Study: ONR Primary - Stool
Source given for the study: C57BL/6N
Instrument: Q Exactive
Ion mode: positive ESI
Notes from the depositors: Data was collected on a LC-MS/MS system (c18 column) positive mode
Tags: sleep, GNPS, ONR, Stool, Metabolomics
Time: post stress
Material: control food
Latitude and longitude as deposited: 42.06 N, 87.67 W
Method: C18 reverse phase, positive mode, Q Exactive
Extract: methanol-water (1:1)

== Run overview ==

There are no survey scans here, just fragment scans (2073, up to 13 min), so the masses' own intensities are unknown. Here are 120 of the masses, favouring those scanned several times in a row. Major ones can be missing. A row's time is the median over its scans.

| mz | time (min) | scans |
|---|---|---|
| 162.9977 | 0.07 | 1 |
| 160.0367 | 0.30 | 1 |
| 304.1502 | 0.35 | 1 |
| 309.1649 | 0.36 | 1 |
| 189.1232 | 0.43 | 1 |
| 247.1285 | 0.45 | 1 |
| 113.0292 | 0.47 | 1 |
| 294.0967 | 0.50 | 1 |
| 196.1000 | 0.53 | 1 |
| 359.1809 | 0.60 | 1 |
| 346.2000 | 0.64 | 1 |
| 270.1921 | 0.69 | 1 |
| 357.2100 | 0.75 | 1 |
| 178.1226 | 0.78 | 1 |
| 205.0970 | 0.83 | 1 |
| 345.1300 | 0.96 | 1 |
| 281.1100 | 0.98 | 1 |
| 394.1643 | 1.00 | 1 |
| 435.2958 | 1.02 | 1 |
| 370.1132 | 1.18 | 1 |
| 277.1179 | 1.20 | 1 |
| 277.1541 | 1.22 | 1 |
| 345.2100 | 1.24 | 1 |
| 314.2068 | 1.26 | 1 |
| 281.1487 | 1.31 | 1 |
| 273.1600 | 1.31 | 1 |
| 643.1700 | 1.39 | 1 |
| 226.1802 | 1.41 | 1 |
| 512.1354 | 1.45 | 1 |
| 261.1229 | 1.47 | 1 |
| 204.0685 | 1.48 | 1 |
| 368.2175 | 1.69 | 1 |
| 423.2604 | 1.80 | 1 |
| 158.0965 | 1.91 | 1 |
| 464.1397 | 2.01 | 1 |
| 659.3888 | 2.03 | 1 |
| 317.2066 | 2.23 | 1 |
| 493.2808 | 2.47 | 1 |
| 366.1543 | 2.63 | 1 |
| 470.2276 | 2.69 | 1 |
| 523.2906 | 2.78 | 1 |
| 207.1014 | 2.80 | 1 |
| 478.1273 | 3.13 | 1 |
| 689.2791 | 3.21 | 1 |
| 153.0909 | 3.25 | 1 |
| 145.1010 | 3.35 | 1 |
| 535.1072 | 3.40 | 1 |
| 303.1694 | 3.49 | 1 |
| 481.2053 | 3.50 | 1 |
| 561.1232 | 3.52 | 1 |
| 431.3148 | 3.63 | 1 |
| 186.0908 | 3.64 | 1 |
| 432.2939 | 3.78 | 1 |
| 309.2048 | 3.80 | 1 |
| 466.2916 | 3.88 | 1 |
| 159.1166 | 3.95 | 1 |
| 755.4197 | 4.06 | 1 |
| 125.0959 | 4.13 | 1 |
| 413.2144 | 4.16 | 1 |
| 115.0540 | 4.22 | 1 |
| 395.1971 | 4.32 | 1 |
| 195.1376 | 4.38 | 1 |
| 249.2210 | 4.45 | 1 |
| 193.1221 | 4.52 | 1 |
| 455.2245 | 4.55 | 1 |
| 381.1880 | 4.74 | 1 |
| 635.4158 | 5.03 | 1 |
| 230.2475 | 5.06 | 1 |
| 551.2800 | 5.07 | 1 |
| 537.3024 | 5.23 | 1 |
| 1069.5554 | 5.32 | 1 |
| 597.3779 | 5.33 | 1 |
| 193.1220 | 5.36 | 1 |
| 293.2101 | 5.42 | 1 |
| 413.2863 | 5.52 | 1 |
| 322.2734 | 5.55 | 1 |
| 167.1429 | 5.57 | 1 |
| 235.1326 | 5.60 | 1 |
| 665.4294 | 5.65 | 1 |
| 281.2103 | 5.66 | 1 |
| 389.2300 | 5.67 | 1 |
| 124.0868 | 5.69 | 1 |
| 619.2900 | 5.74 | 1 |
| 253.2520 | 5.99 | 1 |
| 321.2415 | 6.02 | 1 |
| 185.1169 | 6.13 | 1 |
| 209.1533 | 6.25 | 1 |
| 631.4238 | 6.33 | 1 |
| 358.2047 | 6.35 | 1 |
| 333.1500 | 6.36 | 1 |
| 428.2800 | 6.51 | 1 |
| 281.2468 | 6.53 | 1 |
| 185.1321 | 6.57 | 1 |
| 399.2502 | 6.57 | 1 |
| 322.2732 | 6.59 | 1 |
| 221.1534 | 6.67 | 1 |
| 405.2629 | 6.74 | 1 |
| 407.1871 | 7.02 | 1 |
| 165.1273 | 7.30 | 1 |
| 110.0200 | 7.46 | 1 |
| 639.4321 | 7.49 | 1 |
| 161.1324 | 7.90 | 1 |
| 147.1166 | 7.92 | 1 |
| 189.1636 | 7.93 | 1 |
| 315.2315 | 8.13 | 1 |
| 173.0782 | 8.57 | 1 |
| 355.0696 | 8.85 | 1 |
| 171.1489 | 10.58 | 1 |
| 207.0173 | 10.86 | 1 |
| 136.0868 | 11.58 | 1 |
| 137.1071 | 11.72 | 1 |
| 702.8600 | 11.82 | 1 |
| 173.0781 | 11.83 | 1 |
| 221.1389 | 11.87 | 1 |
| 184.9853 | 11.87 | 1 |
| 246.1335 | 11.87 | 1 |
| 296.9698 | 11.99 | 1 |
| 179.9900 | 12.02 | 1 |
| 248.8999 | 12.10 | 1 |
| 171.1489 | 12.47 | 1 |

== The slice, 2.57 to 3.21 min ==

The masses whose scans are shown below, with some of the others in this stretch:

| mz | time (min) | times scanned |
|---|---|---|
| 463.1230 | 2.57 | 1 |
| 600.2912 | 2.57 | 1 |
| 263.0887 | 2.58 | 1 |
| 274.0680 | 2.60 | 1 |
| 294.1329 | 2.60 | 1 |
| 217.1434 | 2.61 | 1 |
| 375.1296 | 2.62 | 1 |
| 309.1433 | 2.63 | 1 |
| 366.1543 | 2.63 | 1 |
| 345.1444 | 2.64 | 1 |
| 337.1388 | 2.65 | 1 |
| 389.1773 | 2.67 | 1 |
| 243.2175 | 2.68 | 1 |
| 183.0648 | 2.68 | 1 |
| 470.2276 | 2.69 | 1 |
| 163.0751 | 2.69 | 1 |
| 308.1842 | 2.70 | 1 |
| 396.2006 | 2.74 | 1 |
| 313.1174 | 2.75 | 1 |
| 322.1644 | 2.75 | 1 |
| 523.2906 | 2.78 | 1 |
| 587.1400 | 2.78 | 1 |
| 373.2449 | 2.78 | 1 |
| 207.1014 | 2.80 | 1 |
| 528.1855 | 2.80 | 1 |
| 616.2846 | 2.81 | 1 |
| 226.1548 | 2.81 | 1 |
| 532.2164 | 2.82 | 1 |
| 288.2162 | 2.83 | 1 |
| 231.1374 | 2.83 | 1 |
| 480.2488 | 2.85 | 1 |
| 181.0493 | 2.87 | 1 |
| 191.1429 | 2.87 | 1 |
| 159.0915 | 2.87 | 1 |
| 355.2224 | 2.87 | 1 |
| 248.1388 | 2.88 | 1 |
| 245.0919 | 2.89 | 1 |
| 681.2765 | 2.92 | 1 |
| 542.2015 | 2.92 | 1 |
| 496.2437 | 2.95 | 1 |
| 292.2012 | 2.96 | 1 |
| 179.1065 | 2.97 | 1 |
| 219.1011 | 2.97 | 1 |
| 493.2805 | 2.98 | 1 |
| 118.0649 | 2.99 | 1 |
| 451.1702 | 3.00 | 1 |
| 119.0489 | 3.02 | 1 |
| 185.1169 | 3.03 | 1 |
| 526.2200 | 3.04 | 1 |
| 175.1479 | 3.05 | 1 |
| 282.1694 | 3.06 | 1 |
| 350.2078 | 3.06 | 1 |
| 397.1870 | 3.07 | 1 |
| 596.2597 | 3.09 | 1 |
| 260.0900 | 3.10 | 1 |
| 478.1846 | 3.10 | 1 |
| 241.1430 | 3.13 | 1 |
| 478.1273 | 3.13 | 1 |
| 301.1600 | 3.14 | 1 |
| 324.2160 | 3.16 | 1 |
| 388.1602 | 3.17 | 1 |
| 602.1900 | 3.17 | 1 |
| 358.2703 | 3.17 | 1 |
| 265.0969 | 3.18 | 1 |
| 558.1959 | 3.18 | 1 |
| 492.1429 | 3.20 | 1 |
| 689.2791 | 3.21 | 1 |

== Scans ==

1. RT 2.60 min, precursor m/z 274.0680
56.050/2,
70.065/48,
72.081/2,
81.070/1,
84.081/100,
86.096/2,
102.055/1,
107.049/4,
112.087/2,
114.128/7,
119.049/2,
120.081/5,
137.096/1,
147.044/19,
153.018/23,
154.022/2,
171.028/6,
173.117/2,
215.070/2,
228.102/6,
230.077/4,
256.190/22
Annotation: Ion formula C12H13NNaO5+; adduct and structure open. This ion alone may not settle the call. Estimated probability 0.91.
Fragment ions: m/z 70.065 C4H8N+; m/z 84.081 C5H10N+; m/z 107.049 C7H7O+; m/z 120.081 C8H10N+; m/z 147.044 C9H7O2+; m/z 153.018 C7H5O4+; m/z 171.028 C7H7O5+

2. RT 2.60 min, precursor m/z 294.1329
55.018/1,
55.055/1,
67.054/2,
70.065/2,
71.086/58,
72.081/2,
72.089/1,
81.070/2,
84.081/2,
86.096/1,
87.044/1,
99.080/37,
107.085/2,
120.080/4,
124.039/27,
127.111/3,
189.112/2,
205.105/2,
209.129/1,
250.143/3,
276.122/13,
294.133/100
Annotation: Ion formula C15H20NO5+; adduct and structure open. Estimated probability 0.99.
Fragment ions: m/z 71.086 C5H11+; m/z 99.080 C6H11O+; m/z 120.080 C8H10N+; m/z 124.039 C6H6NO2+; m/z 127.111 C8H15O+; m/z 250.143 C14H20NO3+ loss of CO2; m/z 276.122 C15H18NO4+ loss of H2O; m/z 294.133 C15H20NO5+ (precursor)

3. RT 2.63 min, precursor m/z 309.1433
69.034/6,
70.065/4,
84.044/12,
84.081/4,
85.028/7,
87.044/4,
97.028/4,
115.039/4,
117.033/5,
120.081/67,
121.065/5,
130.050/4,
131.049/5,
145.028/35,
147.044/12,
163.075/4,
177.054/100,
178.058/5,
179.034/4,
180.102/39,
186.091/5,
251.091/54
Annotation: Likely formula C15H20N2O5 ([M+H]+, ion C15H21N2O5+). Estimated probability 0.72.
Fragment ions: m/z 69.034 C4H5O+; m/z 84.044 C4H6NO+; m/z 85.028 C4H5O2+; m/z 87.044 C4H7O2+; m/z 97.028 C5H5O2+; m/z 117.033 C8H5O+; m/z 120.081 C8H10N+; m/z 121.065 C8H9O+; m/z 131.049 C9H7O+; m/z 145.028 C9H5O2+; m/z 147.044 C9H7O2+; m/z 177.054 C10H9O3+; m/z 179.034 C9H7O4+; m/z 180.102 C10H14NO2+; m/z 186.091 C12H12NO+; m/z 251.091 C13H15O5+ loss of C2H6N2

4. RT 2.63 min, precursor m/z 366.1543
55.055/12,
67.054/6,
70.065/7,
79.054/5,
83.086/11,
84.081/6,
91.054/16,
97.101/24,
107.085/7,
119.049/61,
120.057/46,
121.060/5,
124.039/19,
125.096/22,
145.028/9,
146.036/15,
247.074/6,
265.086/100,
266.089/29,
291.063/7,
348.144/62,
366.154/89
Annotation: Best ion formula, uncertain: C18H24NO7+. Estimated probability 0.54.
Ranked candidates for C18H23NO7 [M+H]+: O=C(O)CCCCCCCC(=O)Oc1cccc(C(=O)NCC(=O)O)c1 (in silico): 0.13; something else: 0.87
Fragment ions: m/z 55.055 C4H7+; m/z 67.054 C5H7+; m/z 70.065 C4H8N+; m/z 79.054 C6H7+; m/z 83.086 C6H11+; m/z 84.081 C5H10N+; m/z 91.054 C7H7+; m/z 97.101 C7H13+; m/z 107.085 C8H11+; m/z 119.049 C8H7O+; m/z 120.057 C8H8O+•; m/z 124.039 C6H6NO2+; m/z 125.096 C8H13O+; m/z 145.028 C9H5O2+; m/z 146.036 C9H6O2+•; m/z 247.074 C17H11O2+; m/z 265.086 C17H13O3+; m/z 348.144 C18H22NO6+ loss of H2O; m/z 366.154 C18H24NO7+ (precursor)

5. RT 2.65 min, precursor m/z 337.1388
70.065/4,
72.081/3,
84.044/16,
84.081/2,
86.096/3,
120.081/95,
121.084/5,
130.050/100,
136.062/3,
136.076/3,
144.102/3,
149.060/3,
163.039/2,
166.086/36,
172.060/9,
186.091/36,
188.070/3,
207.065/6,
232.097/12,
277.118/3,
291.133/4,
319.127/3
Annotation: Likely formula C16H20N2O6 ([M+H]+, ion C16H21N2O6+). Estimated probability 0.98. Likely class: Carboxylic acids and derivatives.
Ranked candidates for C16H20N2O6 [M+H]+: CC(=O)NC(CCC(=O)NC(Cc1ccccc1)C(=O)O)C(=O)O (in silico): 0.19; something else: 0.81
Fragment ions: m/z 84.044 C4H6NO+; m/z 120.081 C8H10N+; m/z 130.050 C5H8NO3+; m/z 166.086 C9H12NO2+; m/z 172.060 C7H10NO4+; m/z 186.091 C12H12NO+; m/z 207.065 C11H11O4+; m/z 232.097 C13H14NO3+; m/z 291.133 C15H19N2O4+ loss of CH2O2

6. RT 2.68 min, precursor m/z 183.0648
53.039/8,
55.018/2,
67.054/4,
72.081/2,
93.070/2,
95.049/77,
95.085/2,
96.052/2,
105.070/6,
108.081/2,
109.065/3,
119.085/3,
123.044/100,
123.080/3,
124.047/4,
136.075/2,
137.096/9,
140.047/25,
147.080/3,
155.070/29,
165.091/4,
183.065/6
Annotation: [M+H]+, C9H10O4, COc1cc(C=O)cc(OC)c1O, Syringaldehyde [level 2]. Class: Benzenoids > Phenols.
Fragment ions: m/z 53.039 C4H5+; m/z 55.018 C3H3O+; m/z 67.054 C5H7+; m/z 95.049 C6H7O+ loss of C3H4O3; m/z 123.044 C7H7O2+ loss of C2H4O2; m/z 140.047 C7H8O3+•; m/z 155.070 C8H11O3+ loss of CO; m/z 183.065 C9H11O4+ (precursor)

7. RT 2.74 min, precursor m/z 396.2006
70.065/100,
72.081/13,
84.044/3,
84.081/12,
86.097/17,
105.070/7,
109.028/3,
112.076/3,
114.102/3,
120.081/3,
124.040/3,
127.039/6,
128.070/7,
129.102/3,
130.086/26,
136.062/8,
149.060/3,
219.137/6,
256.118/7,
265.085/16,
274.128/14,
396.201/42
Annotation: The ion is best explained as C20H30NO7+.
Fragment ions: m/z 105.070 C8H9+; m/z 127.039 C6H7O3+; m/z 219.137 C14H19O2+; m/z 256.118 C12H18NO5+; m/z 265.085 C17H13O3+; m/z 274.128 C12H20NO6+; m/z 396.201 C20H30NO7+ (precursor)

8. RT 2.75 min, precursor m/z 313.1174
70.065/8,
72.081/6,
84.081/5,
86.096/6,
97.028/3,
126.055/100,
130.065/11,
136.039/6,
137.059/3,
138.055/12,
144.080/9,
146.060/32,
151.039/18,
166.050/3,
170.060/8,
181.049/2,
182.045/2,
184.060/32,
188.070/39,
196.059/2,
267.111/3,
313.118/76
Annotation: Likely formula C17H16N2O4 ([M+H]+, ion C17H17N2O4+). Estimated probability 0.98.
Ranked candidates for C17H16N2O4 [M+H]+: Calipyridone C, Cc1cc(O)cc(=O)n1C(Cc1c[nH]c2ccccc12)C(=O)O: 0.50; 2-(2,6-dihydroxyanilino)-3-(1H-indol-3-yl)propanoic acid, O=C(O)C(Cc1c[nH]c2ccccc12)Nc1c(O)cccc1O: 0.03; something else: 0.47
Fragment ions: m/z 70.065 C4H8N+; m/z 72.081 C4H10N+; m/z 84.081 C5H10N+; m/z 126.055 C6H8NO2+; m/z 130.065 C9H8N+; m/z 136.039 C7H6NO2+; m/z 138.055 C7H8NO2+; m/z 144.080 C10H10N+; m/z 146.060 C9H8NO+; m/z 151.039 C8H7O3+; m/z 170.060 C11H8NO+; m/z 184.060 C8H10NO4+; m/z 188.070 C11H10NO2+; m/z 313.118 C17H17N2O4+ (precursor)

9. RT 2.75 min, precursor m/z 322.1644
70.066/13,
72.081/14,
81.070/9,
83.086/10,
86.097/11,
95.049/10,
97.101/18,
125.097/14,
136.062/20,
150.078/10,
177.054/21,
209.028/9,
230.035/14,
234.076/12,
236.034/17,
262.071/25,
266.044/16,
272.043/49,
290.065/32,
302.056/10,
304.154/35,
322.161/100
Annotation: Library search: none. Formula: undetermined. Mass differences fit H2O to 304.154. By mass alone: 136.062 C5H6N5+, 125.097 C8H13O+, 97.101 C7H13+, 95.049 C6H7O+, 86.097 C5H12N+, 83.086 C6H11+, 81.070 C6H9+, 72.081 C4H10N+, 70.066 C4H8N+. Possible markers: 136.062 (protonated adenine), 86.097 (leucine or isoleucine immonium), 70.066 (proline immonium).

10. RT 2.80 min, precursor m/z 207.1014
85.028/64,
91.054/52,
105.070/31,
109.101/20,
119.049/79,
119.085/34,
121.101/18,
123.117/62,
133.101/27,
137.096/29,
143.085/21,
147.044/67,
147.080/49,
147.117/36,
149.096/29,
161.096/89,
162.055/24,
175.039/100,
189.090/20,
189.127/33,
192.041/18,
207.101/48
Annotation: Ion formula C12H15O3+; adduct and structure open. Estimated probability 0.99.
Fragment ions: m/z 85.028 C4H5O2+; m/z 91.054 C7H7+; m/z 105.070 C8H9+; m/z 109.101 C8H13+ loss of C4H2O3; m/z 119.049 C8H7O+ loss of C4H8O2; m/z 119.085 C9H11+ loss of C3H4O3; m/z 121.101 C9H13+ loss of C3H2O3; m/z 123.117 C9H15+ loss of C3O3; m/z 133.101 C10H13+ loss of C2H2O3; m/z 137.096 C9H13O+ loss of C3H2O2; m/z 143.085 C11H11+ loss of CH2O2 + H2O; m/z 147.044 C9H7O2+ loss of C3H8O; m/z 147.080 C10H11O+ loss of C2H4O2; m/z 149.096 C10H13O+ loss of C2H2O2; m/z 161.096 C11H13O+ loss of CH2O2; m/z 189.090 C12H13O2+ loss of H2O; m/z 207.101 C12H15O3+ (precursor)

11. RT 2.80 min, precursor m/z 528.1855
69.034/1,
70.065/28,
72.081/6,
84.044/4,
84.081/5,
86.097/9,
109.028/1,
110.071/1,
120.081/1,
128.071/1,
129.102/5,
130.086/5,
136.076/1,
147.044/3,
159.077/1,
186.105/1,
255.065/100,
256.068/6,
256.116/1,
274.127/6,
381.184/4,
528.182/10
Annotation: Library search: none. Formula: undetermined. By mass alone: 129.102 C6H13N2O+, 86.097 C5H12N+, 72.081 C4H10N+, 70.065 C4H8N+. Possible markers: 70.065 (proline immonium).

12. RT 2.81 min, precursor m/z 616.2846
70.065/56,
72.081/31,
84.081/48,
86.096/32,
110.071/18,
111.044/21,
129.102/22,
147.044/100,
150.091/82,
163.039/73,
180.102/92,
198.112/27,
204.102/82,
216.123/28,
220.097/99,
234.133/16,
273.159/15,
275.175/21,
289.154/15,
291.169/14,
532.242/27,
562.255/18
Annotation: Likely formula C31H41N3O10 ([M+H]+, ion C31H42N3O10+). Estimated probability 0.91.
Ranked candidates for C31H41N3O10 [M+H]+: O=C(C=Cc1ccc(O)cc1)NCCCN(CCCCNCC(=O)C(O)C(O)C(O)CO)C(=O)C=Cc1ccc(O)c(O)c1 (in silico): 0.12; something else: 0.88
Fragment ions: m/z 70.065 C4H8N+; m/z 72.081 C4H10N+; m/z 84.081 C5H10N+; m/z 86.096 C5H12N+; m/z 110.071 C5H8N3+; m/z 111.044 C6H7O2+; m/z 129.102 C6H13N2O+; m/z 147.044 C9H7O2+; m/z 150.091 C9H12NO+; m/z 163.039 C9H7O3+; m/z 180.102 C10H14NO2+; m/z 198.112 C10H16NO3+; m/z 204.102 C12H14NO2+; m/z 216.123 C10H18NO4+; m/z 220.097 C12H14NO3+; m/z 234.133 C10H20NO5+; m/z 273.159 C16H21N2O2+; m/z 275.175 C16H23N2O2+; m/z 289.154 C16H21N2O3+; m/z 532.242 C30H34N3O6+; m/z 562.255 C31H36N3O7+ loss of 3 H2O

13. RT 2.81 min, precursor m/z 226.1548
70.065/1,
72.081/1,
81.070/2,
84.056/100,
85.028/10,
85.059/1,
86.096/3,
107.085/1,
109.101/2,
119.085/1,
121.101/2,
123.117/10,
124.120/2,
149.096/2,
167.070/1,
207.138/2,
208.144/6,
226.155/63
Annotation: Likely formula C11H19N3O2 ([M+H]+, ion C11H20N3O2+). Estimated probability 0.84.
Ranked candidates for C11H19N3O2 [M+H]+: CC(C)=CCCC(C(=O)O)C1CNC(N)=N1: 0.18; CC1CCCC(C2CNC(N)=N2)C(=O)OC1: 0.05; something else: 0.77
Fragment ions: m/z 84.056 C3H6N3+; m/z 85.028 C4H5O2+; m/z 123.117 C9H15+; m/z 208.144 C11H18N3O+ loss of H2O; m/z 226.155 C11H20N3O2+ (precursor)

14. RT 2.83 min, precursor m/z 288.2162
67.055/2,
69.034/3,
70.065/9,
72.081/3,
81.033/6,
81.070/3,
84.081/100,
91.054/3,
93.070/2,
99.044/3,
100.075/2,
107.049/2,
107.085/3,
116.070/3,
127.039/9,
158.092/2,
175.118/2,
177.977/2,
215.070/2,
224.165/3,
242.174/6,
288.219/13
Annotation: Best ion formula, uncertain: C15H30NO4+. Estimated probability 0.80.
Fragment ions: m/z 70.065 C4H8N+; m/z 81.033 C5H5O+; m/z 84.081 C5H10N+; m/z 127.039 C6H7O3+; m/z 242.174 C13H24NO3+ loss of C2H6O; m/z 288.219 C15H30NO4+ (precursor)

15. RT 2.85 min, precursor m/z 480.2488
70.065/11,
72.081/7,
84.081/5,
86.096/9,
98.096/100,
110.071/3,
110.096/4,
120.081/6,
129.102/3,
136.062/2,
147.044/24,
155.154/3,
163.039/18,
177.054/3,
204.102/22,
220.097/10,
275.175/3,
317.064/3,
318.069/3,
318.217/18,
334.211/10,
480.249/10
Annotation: Best ion formula, uncertain: C27H34N3O5+. Estimated probability 0.55.
Ranked candidates for C27H33N3O5 [M+H]+: COc1cc2c(cc1OC)CC(=O)N(CCC(=O)Nc1cccc(OCCN3CCCC3)c1)C=C2: 0.39; something else: 0.61
Fragment ions: m/z 70.065 C4H8N+; m/z 72.081 C4H10N+; m/z 84.081 C5H10N+; m/z 86.096 C5H12N+; m/z 98.096 C6H12N+; m/z 120.081 C8H10N+; m/z 147.044 C9H7O2+; m/z 163.039 C9H7O3+; m/z 204.102 C12H14NO2+; m/z 220.097 C12H14NO3+; m/z 318.217 C18H28N3O2+; m/z 334.211 C18H28N3O3+; m/z 480.249 C27H34N3O5+ (precursor)

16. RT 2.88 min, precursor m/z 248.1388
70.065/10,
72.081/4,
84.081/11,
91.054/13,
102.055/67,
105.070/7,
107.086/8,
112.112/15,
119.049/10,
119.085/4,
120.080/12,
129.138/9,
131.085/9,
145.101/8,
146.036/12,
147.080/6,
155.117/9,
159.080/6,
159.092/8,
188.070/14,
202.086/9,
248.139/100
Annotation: Best ion formula, uncertain: C13H18N3O2+. Estimated probability 0.54.
Fragment ions: m/z 70.065 C4H8N+; m/z 72.081 C4H10N+; m/z 84.081 C5H10N+; m/z 91.054 C7H7+; m/z 102.055 C4H8NO2+; m/z 105.070 C8H9+; m/z 107.086 C8H11+; m/z 112.112 C7H14N+; m/z 119.049 C8H7O+; m/z 119.085 C9H11+; m/z 120.080 C8H10N+; m/z 131.085 C10H11+; m/z 145.101 C11H13+; m/z 146.036 C9H6O2+•; m/z 147.080 C10H11O+; m/z 155.117 C8H15N2O+ loss of C5H3NO; m/z 159.080 C11H11O+ loss of C2H7N3O; m/z 159.092 C10H11N2+ loss of C3H7NO2; m/z 188.070 C11H10NO2+ loss of C2H8N2; m/z 202.086 C12H12NO2+ loss of CH6N2; m/z 248.139 C13H18N3O2+ (precursor)

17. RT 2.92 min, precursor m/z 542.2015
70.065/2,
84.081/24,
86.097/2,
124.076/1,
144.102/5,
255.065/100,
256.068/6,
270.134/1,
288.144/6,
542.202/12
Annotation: Ion formula C28H32NO10+; adduct and structure open. Estimated probability 0.99. Likely class: Isoflavonoids.
Fragment ions: m/z 84.081 C5H10N+; m/z 144.102 C7H14NO2+; m/z 255.065 C15H11O4+; m/z 288.144 C13H22NO6+; m/z 542.202 C28H32NO10+ (precursor)

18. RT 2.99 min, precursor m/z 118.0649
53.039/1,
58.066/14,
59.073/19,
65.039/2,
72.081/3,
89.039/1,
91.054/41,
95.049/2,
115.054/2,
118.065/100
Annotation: Ion formula C8H8N+; adduct and structure open. Estimated probability 1.00. Likely class: Indoles and derivatives.
Fragment ions: m/z 65.039 C5H5+ loss of C3H3N; m/z 91.054 C7H7+ loss of HCN; m/z 118.065 C8H8N+ (precursor)

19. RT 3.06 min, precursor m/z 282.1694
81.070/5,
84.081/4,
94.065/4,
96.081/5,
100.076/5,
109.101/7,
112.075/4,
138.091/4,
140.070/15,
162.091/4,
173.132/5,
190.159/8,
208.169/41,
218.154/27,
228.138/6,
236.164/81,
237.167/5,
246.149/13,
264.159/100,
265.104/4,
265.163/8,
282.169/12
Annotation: Likely formula C15H23NO4 ([M+H]+, ion C15H24NO4+). Estimated probability 0.84.
Ranked candidates for C15H23NO4 [M+H]+: Myxofacycline C, CC(C)CCCCC(=O)c1cc(CCCC(=O)O)no1: 0.09; CCC1C(=O)NC(C=O)(C(O)C2C=CCCC2)C1(C)O: 0.07; Dainic Acid A, CC(C)=CCC=C(C)C1CNC(C(=O)O)C1CC(=O)O: 0.06; CC12OC(=O)C1(CC1CCCCC1)NC(=O)C2CCO (in silico): 0.04; CC=CCCCCC(O)C12NC(=O)C(C)C1(C)OC2=O: 0.04; something else: 0.70
Fragment ions: m/z 81.070 C6H9+; m/z 84.081 C5H10N+; m/z 94.065 C6H8N+; m/z 96.081 C6H10N+; m/z 100.076 C5H10NO+; m/z 109.101 C8H13+; m/z 112.075 C6H10NO+; m/z 140.070 C7H10NO2+; m/z 173.132 C13H17+; m/z 190.159 C13H20N+ loss of C2H4O4; m/z 208.169 C13H22NO+ loss of C2H2O3; m/z 218.154 C14H20NO+ loss of CH2O2 + H2O; m/z 228.138 C15H18NO+ loss of 3 H2O; m/z 236.164 C14H22NO2+ loss of CH2O2; m/z 246.149 C15H20NO2+ loss of 2 H2O; m/z 264.159 C15H22NO3+ loss of H2O; m/z 282.169 C15H24NO4+ (precursor)

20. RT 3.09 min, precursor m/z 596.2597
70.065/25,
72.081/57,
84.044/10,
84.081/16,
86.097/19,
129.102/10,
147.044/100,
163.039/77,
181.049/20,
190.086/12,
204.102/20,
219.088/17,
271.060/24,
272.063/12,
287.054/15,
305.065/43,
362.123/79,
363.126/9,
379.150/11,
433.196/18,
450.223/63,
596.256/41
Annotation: Best ion formula, uncertain: C31H38N3O9+. Estimated probability 0.53.
Fragment ions: m/z 70.065 C4H8N+; m/z 72.081 C4H10N+; m/z 84.044 C4H6NO+; m/z 84.081 C5H10N+; m/z 86.097 C5H12N+; m/z 129.102 C6H13N2O+; m/z 147.044 C9H7O2+; m/z 163.039 C9H7O3+; m/z 181.049 C9H9O4+; m/z 190.086 C11H12NO2+; m/z 204.102 C12H14NO2+; m/z 219.088 C12H13NO3+•; m/z 271.060 C15H11O5+; m/z 287.054 C15H11O6+; m/z 305.065 C15H13O7+; m/z 362.123 C18H20NO7+; m/z 379.150 C18H23N2O7+; m/z 433.196 C22H29N2O7+; m/z 450.223 C22H32N3O7+; m/z 596.256 C31H38N3O9+ (precursor)

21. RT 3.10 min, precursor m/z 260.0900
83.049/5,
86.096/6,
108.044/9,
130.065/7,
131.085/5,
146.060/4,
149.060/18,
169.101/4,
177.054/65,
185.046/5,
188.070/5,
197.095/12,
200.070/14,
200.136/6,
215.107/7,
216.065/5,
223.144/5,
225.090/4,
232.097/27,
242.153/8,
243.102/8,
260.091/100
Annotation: Best ion formula, uncertain: C14H14NO4+. Estimated probability 0.72.
Fragment ions: m/z 83.049 C5H7O+; m/z 108.044 C6H6NO+; m/z 130.065 C9H8N+; m/z 131.085 C10H11+; m/z 146.060 C9H8NO+; m/z 149.060 C9H9O2+; m/z 169.101 C13H13+ loss of CHNO4; m/z 177.054 C10H9O3+ loss of C4H5NO; m/z 188.070 C11H10NO2+ loss of C3H4O2; m/z 200.070 C12H10NO2+ loss of C2H4O2; m/z 216.065 C12H10NO3+ loss of C2H4O; m/z 232.097 C13H14NO3+ loss of CO; m/z 260.091 C14H14NO4+ (precursor)

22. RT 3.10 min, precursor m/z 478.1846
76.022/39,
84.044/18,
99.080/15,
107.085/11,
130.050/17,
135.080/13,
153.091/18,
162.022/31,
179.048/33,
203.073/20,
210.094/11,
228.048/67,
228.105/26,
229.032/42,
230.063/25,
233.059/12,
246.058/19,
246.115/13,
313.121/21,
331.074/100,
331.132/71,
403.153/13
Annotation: Likely formula C19H31N3O9S ([M+H]+, ion C19H32N3O9S+). Estimated probability 0.92. Likely class: Carboxylic acids and derivatives.
Ranked candidates for C19H31N3O9S [M+H]+: CCCCCC(=O)CC(SCC(NC(=O)CCC(N)C(=O)O)C(=O)NCC(=O)O)C(=O)O (in silico): 0.06; CCCCCC(=O)C(CC(=O)O)SCC(NC(=O)CCC(N)C(=O)O)C(=O)NCC(=O)O (in silico): 0.04; something else: 0.90
Fragment ions: m/z 76.022 C2H6NS+; m/z 84.044 C4H6NO+; m/z 99.080 C6H11O+; m/z 107.085 C8H11+; m/z 130.050 C5H8NO3+; m/z 135.080 C9H11O+; m/z 153.091 C9H13O2+; m/z 162.022 C5H8NO3S+; m/z 203.073 C9H15O3S+; m/z 210.094 C11H16NOS+; m/z 228.048 C13H10NOS+; m/z 228.105 C11H18NO2S+; m/z 229.032 C13H9O2S+; m/z 230.063 C13H12NOS+; m/z 246.058 C13H12NO2S+; m/z 246.115 C11H20NO3S+; m/z 313.121 C14H21N2O4S+; m/z 331.074 C16H15N2O4S+; m/z 331.132 C14H23N2O5S+; m/z 403.153 C17H27N2O7S+ loss of C2H5NO2

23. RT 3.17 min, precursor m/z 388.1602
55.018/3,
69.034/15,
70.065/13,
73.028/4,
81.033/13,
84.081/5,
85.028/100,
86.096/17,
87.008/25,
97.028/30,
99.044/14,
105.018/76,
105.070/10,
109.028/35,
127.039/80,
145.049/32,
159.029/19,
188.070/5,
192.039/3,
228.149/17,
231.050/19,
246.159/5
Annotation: Likely formula C17H22O9 ([M+NH4]+, ion C17H26NO9+). Estimated probability 0.97. Likely class: Organooxygen compounds.
Ranked candidates for C17H22O9 [M+NH4]+: O=C(O)CC(=O)OCC1OC(OCCc2ccccc2)C(O)C(O)C1O (in silico): 0.15; something else: 0.85
Fragment ions: m/z 69.034 C4H5O+; m/z 81.033 C5H5O+; m/z 85.028 C4H5O2+; m/z 87.008 C3H3O3+; m/z 97.028 C5H5O2+; m/z 99.044 C5H7O2+; m/z 105.018 C3H5O4+; m/z 105.070 C8H9+; m/z 109.028 C6H5O2+; m/z 127.039 C6H7O3+; m/z 145.049 C6H9O4+; m/z 159.029 C6H7O5+; m/z 188.070 C11H10NO2+; m/z 231.050 C9H11O7+

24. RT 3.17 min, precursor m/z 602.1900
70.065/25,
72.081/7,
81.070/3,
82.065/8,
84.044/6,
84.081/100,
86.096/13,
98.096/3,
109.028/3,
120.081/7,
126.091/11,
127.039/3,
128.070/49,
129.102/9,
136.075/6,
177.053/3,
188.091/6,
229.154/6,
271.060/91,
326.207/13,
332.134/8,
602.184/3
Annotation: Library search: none. Formula: undetermined. By mass alone: 136.075 C8H10NO+, 129.102 C6H13N2O+, 128.070 C6H10NO2+, 126.091 C7H12NO+, 120.081 C8H10N+, 86.096 C5H12N+, 84.081 C5H10N+, 84.044 C4H6NO+, 82.065 C5H8N+, 72.081 C4H10N+, 70.065 C4H8N+. Possible markers: 84.081 (lysine or pipecolate immonium), 70.065 (proline immonium).

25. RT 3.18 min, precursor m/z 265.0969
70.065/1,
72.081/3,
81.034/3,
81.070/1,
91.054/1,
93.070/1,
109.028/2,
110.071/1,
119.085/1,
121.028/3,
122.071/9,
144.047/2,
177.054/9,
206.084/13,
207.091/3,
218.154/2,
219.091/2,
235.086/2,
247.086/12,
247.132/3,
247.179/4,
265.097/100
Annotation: Ion formula C16H13N2O2+; adduct and structure open. Estimated probability 0.94.
Ranked candidates for C16H12N2O2 [M+H]+: Perlolyrine, OCc1ccc(-c2nccc3c2[nH]c2ccccc23)o1: 0.46; OCc1ccc(-c2nccc3[nH]c4ccccc4c23)o1: 0.08; [2-(9H-pyrido[3,4-b]indol-1-yl)furan-3-yl]methanol, OCc1ccoc1-c1nccc2c1[nH]c1ccccc12: 0.06; something else: 0.40
Fragment ions: m/z 81.034 C5H5O+; m/z 91.054 C7H7+; m/z 109.028 C6H5O2+; m/z 121.028 C7H5O2+; m/z 206.084 C14H10N2+•; m/z 207.091 C14H11N2+ loss of C2H2O2; m/z 219.091 C15H11N2+ loss of CH2O2; m/z 235.086 C15H11N2O+ loss of CH2O; m/z 247.086 C16H11N2O+ loss of H2O; m/z 265.097 C16H13N2O2+ (precursor)

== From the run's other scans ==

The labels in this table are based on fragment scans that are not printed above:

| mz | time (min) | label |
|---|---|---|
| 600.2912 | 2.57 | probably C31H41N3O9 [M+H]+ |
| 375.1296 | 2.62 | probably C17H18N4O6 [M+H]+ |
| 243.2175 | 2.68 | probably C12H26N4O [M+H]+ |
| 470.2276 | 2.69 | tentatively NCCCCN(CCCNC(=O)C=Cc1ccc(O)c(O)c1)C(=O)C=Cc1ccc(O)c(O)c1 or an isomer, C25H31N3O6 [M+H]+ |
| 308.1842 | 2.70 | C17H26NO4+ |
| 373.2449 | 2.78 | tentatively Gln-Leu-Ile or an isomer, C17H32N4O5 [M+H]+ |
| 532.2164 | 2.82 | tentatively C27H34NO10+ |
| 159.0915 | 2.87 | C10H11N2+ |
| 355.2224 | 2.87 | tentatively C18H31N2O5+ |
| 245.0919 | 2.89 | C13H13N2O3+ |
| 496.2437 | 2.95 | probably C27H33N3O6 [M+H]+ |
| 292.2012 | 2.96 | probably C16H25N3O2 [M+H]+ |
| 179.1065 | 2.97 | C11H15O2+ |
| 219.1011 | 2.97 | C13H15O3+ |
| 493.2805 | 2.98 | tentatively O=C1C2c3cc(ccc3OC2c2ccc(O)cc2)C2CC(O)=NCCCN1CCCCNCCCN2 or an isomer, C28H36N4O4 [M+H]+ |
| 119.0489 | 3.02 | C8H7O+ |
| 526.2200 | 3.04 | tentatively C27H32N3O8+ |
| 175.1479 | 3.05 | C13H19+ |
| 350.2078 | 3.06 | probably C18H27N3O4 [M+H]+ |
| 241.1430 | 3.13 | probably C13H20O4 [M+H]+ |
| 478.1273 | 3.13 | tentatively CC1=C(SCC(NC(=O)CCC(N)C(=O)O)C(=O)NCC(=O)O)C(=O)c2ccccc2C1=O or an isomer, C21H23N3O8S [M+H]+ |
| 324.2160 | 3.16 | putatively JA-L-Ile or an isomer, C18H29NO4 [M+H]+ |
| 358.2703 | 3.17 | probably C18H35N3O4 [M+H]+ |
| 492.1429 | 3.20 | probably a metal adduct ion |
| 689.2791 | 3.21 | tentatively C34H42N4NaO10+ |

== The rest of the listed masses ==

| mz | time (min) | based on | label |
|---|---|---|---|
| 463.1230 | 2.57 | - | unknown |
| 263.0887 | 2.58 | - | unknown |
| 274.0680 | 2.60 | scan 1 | probably C12H13NNaO5+ |
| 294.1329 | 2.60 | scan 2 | C15H20NO5+ |
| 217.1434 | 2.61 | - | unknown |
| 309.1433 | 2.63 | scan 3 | probably C15H20N2O5 [M+H]+ |
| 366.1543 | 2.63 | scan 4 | tentatively C18H24NO7+ |
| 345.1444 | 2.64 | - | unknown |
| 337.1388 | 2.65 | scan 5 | probably C16H20N2O6 [M+H]+ |
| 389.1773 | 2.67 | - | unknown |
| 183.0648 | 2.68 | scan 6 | putatively Syringaldehyde, C9H10O4 [M+H]+ |
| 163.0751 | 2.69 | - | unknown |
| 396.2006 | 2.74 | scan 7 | C20H30NO7+ |
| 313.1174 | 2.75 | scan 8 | probably C17H16N2O4 [M+H]+ |
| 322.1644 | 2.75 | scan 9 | unknown |
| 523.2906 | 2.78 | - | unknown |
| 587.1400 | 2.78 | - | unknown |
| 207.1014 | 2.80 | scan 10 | C12H15O3+ |
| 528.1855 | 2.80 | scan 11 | unknown |
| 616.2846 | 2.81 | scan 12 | probably C31H41N3O10 [M+H]+ |
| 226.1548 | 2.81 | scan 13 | probably C11H19N3O2 [M+H]+ |
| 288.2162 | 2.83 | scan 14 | tentatively C15H30NO4+ |
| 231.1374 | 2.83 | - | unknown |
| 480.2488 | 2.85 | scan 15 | tentatively C27H34N3O5+ |
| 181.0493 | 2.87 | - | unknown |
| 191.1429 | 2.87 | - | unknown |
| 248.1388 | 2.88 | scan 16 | tentatively C13H18N3O2+ |
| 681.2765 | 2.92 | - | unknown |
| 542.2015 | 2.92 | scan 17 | C28H32NO10+ |
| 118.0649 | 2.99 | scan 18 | C8H8N+ |
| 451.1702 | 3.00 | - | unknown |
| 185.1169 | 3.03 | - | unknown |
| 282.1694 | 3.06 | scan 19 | probably C15H23NO4 [M+H]+ |
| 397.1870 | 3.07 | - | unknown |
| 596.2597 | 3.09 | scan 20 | tentatively C31H38N3O9+ |
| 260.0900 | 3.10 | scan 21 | tentatively C14H14NO4+ |
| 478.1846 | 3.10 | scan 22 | probably C19H31N3O9S [M+H]+ |
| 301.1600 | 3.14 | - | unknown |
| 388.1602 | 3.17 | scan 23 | probably C17H22O9 [M+NH4]+ |
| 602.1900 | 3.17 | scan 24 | unknown |
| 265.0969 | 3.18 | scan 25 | C16H13N2O2+ |
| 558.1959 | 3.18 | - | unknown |